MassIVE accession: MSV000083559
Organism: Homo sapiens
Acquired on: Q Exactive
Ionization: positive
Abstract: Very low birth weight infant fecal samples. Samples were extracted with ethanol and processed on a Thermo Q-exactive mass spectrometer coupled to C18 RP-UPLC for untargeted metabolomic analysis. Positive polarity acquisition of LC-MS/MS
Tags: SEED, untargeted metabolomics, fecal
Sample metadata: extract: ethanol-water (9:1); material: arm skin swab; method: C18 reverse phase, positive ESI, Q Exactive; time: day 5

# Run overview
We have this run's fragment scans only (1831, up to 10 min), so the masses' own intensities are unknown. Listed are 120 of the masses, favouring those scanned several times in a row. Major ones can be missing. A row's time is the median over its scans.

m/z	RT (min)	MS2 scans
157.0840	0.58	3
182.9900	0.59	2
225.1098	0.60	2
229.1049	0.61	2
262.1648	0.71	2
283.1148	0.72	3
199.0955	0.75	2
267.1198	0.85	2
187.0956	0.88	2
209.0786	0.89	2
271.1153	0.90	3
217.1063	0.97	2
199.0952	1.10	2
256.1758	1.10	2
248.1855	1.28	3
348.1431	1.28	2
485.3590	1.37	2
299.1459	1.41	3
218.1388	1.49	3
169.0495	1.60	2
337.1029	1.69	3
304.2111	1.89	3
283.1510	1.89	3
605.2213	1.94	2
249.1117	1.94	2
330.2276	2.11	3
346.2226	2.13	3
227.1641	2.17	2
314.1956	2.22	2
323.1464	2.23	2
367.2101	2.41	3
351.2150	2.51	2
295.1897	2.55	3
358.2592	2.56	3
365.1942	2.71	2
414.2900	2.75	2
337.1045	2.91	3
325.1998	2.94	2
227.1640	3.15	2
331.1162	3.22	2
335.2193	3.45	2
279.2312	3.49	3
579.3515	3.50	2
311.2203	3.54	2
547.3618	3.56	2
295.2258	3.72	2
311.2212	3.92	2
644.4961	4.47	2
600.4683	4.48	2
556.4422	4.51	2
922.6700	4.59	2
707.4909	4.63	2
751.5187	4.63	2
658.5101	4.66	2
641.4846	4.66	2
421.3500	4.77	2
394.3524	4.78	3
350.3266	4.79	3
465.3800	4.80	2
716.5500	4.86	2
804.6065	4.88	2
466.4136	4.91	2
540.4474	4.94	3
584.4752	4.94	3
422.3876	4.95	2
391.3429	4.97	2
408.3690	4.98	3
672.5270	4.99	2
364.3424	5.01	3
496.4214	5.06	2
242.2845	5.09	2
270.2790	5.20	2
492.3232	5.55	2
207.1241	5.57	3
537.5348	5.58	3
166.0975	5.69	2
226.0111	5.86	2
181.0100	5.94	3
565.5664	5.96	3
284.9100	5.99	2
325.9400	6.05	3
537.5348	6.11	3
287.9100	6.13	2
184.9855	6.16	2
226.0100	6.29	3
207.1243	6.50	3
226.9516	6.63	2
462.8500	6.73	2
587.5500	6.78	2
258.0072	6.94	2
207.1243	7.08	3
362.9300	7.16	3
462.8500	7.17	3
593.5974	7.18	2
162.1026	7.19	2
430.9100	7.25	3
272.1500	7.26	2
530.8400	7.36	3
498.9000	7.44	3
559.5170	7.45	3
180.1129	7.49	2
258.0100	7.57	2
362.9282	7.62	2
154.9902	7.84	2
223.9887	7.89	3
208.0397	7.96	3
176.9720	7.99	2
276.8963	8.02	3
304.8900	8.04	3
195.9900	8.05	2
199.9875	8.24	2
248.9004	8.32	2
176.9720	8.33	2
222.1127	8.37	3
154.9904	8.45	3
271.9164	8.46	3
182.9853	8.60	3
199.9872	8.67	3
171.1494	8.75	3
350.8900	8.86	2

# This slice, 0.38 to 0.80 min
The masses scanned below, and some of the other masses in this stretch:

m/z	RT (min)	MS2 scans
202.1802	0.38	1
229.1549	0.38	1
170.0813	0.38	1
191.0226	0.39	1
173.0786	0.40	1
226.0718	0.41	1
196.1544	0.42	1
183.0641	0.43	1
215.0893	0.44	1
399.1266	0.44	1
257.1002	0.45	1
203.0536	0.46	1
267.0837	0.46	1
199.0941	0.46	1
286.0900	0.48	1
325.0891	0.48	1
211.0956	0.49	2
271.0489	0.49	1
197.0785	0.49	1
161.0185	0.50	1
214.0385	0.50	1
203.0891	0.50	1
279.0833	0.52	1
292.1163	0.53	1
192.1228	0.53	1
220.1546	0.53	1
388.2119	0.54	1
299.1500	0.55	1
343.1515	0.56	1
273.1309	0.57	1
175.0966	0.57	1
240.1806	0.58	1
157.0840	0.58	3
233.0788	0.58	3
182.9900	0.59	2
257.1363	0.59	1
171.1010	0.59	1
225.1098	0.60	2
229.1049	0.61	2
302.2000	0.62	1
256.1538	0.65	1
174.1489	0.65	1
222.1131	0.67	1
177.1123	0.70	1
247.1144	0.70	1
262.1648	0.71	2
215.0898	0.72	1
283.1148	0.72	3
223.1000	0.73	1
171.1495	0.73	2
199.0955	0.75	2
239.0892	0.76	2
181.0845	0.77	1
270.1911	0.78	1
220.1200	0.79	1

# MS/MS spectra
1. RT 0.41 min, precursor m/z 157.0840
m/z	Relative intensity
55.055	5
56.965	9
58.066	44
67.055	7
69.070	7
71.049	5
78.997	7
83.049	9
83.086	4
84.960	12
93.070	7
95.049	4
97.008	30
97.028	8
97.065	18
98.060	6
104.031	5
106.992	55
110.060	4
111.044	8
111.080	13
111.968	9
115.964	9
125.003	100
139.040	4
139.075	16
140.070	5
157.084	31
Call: Tentative composition C6H14NaO3+. This scan alone may not settle the call. Some main peaks are unassigned, so the spectrum may be mixed.

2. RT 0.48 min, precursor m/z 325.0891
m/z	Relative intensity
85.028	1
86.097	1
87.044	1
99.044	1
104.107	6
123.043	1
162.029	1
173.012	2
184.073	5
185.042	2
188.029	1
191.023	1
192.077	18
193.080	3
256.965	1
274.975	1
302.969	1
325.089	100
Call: Tentative composition C13H18NaO8+. Confidence 0.82.
Fragment ions:
- 85.028: C4H5O2+
- 87.044: C4H7O2+
- 185.042: C6H10NaO5+
- 325.089: precursor

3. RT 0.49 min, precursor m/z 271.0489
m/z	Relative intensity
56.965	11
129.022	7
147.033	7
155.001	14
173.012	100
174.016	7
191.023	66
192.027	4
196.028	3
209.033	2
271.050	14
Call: Likely metal adduct ion. Confidence 0.67.

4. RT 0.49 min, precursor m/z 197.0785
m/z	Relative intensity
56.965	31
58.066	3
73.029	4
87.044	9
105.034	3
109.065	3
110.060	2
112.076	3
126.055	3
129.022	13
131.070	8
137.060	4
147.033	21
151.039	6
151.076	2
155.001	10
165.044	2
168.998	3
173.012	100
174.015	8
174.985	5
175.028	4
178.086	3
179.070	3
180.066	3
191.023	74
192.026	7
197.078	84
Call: Tentative composition C8H14NaO4+. This scan alone may not settle the call. Some main peaks are unassigned, so the spectrum may be mixed.

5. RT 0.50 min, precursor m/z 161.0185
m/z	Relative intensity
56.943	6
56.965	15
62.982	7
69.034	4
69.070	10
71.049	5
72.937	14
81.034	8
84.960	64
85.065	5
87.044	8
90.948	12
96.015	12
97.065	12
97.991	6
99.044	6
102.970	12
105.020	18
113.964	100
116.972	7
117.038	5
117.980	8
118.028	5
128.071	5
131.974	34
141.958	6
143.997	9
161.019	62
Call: Formula: undetermined. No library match.

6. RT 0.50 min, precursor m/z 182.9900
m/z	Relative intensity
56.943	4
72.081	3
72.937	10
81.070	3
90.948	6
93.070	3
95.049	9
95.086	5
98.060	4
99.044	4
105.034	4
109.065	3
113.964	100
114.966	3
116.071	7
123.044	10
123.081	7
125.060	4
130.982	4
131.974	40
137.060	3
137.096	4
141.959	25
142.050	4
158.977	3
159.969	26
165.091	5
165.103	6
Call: Likely inorganic or metal-containing ion. This scan alone may not settle the call. Confidence 0.78.

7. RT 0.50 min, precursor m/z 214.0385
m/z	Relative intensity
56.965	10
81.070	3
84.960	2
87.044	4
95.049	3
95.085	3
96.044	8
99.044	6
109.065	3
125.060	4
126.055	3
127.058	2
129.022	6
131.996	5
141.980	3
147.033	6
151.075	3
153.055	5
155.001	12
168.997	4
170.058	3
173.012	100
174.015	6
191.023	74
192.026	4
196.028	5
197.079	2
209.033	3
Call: Likely metal adduct ion. Confidence 0.65.

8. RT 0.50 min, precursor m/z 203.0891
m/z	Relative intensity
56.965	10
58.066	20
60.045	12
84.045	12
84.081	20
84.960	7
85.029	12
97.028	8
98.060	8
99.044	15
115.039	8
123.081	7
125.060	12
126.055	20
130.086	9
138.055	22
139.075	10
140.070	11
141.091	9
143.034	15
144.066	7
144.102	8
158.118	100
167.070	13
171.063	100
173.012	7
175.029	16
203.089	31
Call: Losses from the precursor: CH4O to 171.063. Low-mass fragments fit 144.066 C6H10NO3+, 84.081 C5H10N+, 84.045 C4H6NO+, 60.045 C2H6NO+, 58.066 C3H8N+. Commonly read as 84.081 (lysine or pipecolate immonium), though other structures fit. Formula: undetermined. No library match.

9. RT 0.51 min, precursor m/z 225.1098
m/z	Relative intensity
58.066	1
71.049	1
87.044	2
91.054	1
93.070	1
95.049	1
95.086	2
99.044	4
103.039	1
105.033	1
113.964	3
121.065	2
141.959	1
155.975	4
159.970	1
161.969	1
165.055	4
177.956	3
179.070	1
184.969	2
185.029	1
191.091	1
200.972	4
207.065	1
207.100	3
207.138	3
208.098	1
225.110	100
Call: Ion C10H18NaO4+, likely [M+Na]+ of C10H18O4; structure open.

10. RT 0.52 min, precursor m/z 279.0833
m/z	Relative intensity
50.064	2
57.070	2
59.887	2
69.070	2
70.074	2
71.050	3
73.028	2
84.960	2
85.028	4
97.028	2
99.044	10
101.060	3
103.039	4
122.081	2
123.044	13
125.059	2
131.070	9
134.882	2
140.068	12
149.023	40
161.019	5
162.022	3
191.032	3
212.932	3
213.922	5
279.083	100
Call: Tentative composition C12H16NaO6+. This scan alone may not settle the call. Confidence 0.84.
Fragment ions:
- 57.070: C4H9+
- 69.070: C5H9+
- 71.050: C4H7O+
- 73.028: C3H5O2+
- 85.028: C4H5O2+
- 97.028: C5H5O2+
- 99.044: C5H7O2+
- 101.060: C5H9O2+
- 103.039: C4H7O3+
- 123.044: C7H7O2+
- 131.070: C6H11O3+
- 149.023: C8H5O3+
- 191.032: C8H8NaO4+
- 279.083: precursor

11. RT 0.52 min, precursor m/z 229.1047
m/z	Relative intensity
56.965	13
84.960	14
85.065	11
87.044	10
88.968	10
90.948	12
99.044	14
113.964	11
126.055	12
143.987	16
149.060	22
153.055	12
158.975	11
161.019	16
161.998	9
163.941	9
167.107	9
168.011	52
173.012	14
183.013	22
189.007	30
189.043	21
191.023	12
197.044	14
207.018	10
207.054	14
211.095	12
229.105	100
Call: Ion formula C9H18NaO5+; adduct and structure open. This scan alone may not settle the call. Some main peaks are unassigned, so the spectrum may be mixed.

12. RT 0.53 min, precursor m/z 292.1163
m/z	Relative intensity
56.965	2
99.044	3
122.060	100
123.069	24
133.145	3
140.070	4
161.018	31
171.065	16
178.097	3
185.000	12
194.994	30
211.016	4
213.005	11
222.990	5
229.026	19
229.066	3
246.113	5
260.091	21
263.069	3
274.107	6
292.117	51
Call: Tentative composition C15H18NO5+. This scan alone may not settle the call. Confidence 0.83.
Fragment ions:
- 122.060: C7H8NO+
- 123.069: C7H9NO+•
- 171.065: C8H11O4+
- 246.113: C14H16NO3+
- 260.091: C14H14NO4+
- 274.107: C15H16NO4+
- 292.117: precursor

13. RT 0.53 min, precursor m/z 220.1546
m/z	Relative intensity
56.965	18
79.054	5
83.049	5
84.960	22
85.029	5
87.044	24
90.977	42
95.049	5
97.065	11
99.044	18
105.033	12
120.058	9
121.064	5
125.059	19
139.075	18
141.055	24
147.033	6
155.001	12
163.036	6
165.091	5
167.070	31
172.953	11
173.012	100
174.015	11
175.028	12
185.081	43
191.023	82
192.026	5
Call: Elutes with scan 9, and the two masses fit one molecule, C10H18O4, as [M+Na]+ there and [M+NH4]+ here. The ion is then C10H22NO4+.

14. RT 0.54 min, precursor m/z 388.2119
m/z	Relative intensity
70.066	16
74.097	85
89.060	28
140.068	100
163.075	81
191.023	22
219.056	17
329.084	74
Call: Tentative composition C22H30NO5+. This scan alone may not settle the call.

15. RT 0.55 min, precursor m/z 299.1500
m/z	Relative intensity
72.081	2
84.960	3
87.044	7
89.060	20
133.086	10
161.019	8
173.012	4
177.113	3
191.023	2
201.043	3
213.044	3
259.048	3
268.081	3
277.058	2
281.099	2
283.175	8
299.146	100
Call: Low-mass fragments fit 89.060 C4H9O2+, 87.044 C4H7O2+, 72.081 C4H10N+. Commonly read as 89.060 (polyethylene glycol unit), though other structures fit. Formula: undetermined. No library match.

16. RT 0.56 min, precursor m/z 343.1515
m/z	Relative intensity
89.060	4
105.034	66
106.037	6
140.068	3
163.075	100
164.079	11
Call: [M+H]+ of C20H22O5; best candidate, uncertain: Di(propylene glycol) dibenzoate, CC(COCC(C)OC(=O)c1ccccc1)OC(=O)c1ccccc1. Confidence 0.61.
Fragment ions:
- 105.034: C7H5O+
- 163.075: C10H11O2+
Chance of each structure for C20H22O5 [M+H]+:
- Di(propylene glycol) dibenzoate, CC(COCC(C)OC(=O)c1ccccc1)OC(=O)c1ccccc1, p=0.61
- 2-(2-benzoyloxypropoxy)propyl benzoate, CC(COC(=O)c1ccccc1)OCC(C)OC(=O)c1ccccc1, p=0.11
- 3-(3-benzoyloxypropoxy)propyl benzoate, O=C(OCCCOCCCOC(=O)c1ccccc1)c1ccccc1, p=0.10
- 2-(1-benzoyloxypropan-2-yloxy)propyl benzoate, CC(COC(=O)c1ccccc1)OC(C)COC(=O)c1ccccc1, p=0.09
- something else, p=0.09

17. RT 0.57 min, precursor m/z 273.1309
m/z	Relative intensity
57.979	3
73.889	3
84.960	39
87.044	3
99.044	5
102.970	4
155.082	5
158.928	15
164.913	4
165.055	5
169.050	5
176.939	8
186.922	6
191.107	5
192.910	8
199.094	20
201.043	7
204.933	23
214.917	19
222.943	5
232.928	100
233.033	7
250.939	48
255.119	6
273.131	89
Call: Likely inorganic or metal-containing ion. Confidence 0.80.

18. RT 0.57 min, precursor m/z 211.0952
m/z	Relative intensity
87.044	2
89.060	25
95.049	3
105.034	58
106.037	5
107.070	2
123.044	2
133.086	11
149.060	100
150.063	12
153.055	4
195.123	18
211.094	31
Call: Ion C11H15O4+, likely [M+H]+ of C11H14O4; structure open. This scan alone may not settle the call. Confidence 0.79.
Fragment ions:
- 89.060: C4H9O2+
- 105.034: C7H5O+
- 149.060: C9H9O2+
- 153.055: C8H9O3+
Chance of each structure for C11H14O4 [M+H]+:
- 2-(2-Hydroxyethoxy)ethyl benzoate, O=C(OCCOCCO)c1ccccc1, p=0.44
- something else, p=0.56

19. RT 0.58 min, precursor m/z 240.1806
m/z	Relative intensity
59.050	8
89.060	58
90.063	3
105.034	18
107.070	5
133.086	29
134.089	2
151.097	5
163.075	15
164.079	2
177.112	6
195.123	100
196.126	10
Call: [M+NH4]+ of C10H22O5, probably 3,6,9,12-Tetraoxatetradecan-1-ol, CCOCCOCCOCCOCCO. Confidence 0.72.
Fragment ions:
- 59.050: C3H7O+
- 89.060: C4H9O2+
- 107.070: C4H11O3+ from *OCCOCCO
- 151.097: C6H15O4+ from *OCCOCCOCCO
- 177.112: C8H17O4+
- 195.123: C8H19O5+
Chance of each structure for C10H22O5 [M+NH4]+:
- 3,6,9,12-Tetraoxatetradecan-1-ol, CCOCCOCCOCCOCCO, p=0.72
- something else, p=0.28

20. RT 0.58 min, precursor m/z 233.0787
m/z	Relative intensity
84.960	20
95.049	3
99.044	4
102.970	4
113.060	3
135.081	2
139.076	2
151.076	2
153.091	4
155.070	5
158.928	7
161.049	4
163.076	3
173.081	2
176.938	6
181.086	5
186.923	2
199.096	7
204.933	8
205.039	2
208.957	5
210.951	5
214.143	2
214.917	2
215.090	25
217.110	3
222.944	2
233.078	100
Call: Likely inorganic or metal-containing ion. This scan alone may not settle the call. Confidence 0.78.

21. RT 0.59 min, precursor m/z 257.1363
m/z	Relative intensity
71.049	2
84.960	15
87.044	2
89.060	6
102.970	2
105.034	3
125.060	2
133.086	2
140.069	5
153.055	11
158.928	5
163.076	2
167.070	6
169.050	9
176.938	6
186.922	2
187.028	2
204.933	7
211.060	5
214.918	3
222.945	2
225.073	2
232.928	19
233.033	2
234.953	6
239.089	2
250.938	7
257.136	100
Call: Low-mass fragments fit 133.086 C6H13O3+, 89.060 C4H9O2+, 87.044 C4H7O2+, 71.049 C4H7O+. Commonly read as 89.060 (polyethylene glycol unit), though other structures fit. Formula: undetermined. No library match.

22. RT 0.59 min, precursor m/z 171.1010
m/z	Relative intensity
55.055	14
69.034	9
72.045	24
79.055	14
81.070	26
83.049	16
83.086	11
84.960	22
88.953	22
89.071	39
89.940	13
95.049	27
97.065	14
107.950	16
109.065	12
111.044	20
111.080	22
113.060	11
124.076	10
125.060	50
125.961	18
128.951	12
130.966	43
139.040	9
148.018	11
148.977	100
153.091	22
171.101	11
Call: Ion C9H15O3+, likely [M+H]+ of C9H14O3; structure open.

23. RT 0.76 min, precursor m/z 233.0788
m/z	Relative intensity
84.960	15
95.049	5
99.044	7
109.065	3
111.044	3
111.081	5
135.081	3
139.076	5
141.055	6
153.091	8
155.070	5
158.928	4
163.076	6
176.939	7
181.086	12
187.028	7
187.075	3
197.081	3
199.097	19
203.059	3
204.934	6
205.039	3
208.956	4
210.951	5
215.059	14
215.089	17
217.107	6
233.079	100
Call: Tentative composition C11H14NaO4+. This ion alone may not settle the call.

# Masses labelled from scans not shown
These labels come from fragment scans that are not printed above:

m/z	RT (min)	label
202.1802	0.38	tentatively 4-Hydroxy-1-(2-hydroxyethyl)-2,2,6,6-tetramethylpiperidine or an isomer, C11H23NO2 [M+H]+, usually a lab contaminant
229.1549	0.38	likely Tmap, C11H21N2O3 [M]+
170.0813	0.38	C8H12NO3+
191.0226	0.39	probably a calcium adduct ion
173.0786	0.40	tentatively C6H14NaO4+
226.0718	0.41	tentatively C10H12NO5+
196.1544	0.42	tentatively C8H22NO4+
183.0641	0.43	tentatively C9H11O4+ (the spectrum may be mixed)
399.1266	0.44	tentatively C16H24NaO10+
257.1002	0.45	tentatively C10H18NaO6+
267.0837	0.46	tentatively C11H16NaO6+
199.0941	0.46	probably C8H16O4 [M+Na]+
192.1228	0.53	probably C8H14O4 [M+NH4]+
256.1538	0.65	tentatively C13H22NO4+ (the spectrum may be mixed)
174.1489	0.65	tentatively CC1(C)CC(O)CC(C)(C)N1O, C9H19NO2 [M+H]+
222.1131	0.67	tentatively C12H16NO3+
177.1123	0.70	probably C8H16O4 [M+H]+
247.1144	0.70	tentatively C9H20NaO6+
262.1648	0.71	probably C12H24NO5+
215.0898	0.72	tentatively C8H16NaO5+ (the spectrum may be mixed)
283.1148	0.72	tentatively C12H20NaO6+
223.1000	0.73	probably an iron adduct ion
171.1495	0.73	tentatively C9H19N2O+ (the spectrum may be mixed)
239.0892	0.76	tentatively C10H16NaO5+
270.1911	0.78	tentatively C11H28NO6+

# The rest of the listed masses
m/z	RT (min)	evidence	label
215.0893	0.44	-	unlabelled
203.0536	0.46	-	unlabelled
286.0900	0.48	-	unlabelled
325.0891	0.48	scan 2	tentatively C13H18NaO8+
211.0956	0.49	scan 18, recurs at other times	probably C11H14O4 [M+H]+ (perhaps background, or a peak's tail)
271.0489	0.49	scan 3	probably a metal adduct ion
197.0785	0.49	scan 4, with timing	probably [M+Na]+ of the molecule that gives 192.1228 (C8H14O4)
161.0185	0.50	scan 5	unlabelled
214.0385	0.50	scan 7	probably a metal adduct ion
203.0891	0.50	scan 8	unlabelled
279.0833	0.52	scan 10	tentatively C12H16NaO6+
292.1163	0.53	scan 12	tentatively C15H18NO5+
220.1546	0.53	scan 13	tentatively C10H22NO4+ (the spectrum may be mixed)
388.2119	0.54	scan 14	tentatively C22H30NO5+
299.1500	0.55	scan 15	unlabelled
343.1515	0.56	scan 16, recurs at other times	tentatively Di(propylene glycol) dibenzoate, C20H22O5 [M+H]+, usually a lab contaminant (perhaps background, or a peak's tail)
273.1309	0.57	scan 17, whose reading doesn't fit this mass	unlabelled
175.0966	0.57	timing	probably [M+H]+ of the molecule that gives 192.1228 (C8H14O4)
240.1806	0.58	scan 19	likely 3,6,9,12-Tetraoxatetradecan-1-ol, C10H22O5 [M+NH4]+, usually a lab contaminant
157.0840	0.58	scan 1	tentatively C6H14NaO3+ (the spectrum may be mixed)
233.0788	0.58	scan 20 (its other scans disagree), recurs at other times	probably an inorganic or metal-containing ion (perhaps background, or a peak's tail)
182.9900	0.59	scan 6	probably an inorganic or metal-containing ion
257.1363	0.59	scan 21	unlabelled
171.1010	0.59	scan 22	probably C9H14O3 [M+H]+
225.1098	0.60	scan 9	probably C10H18O4 [M+Na]+
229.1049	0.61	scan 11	probably C9H18NaO5+ (the spectrum may be mixed)
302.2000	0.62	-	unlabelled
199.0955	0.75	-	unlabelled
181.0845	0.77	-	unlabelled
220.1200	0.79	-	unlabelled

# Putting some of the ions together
- At 0.53 min, 3 masses probably come from one molecule, C8H14O4: 192.1228 [M+NH4]+, 175.0966 [M+H]+ and 197.0785 [M+Na]+.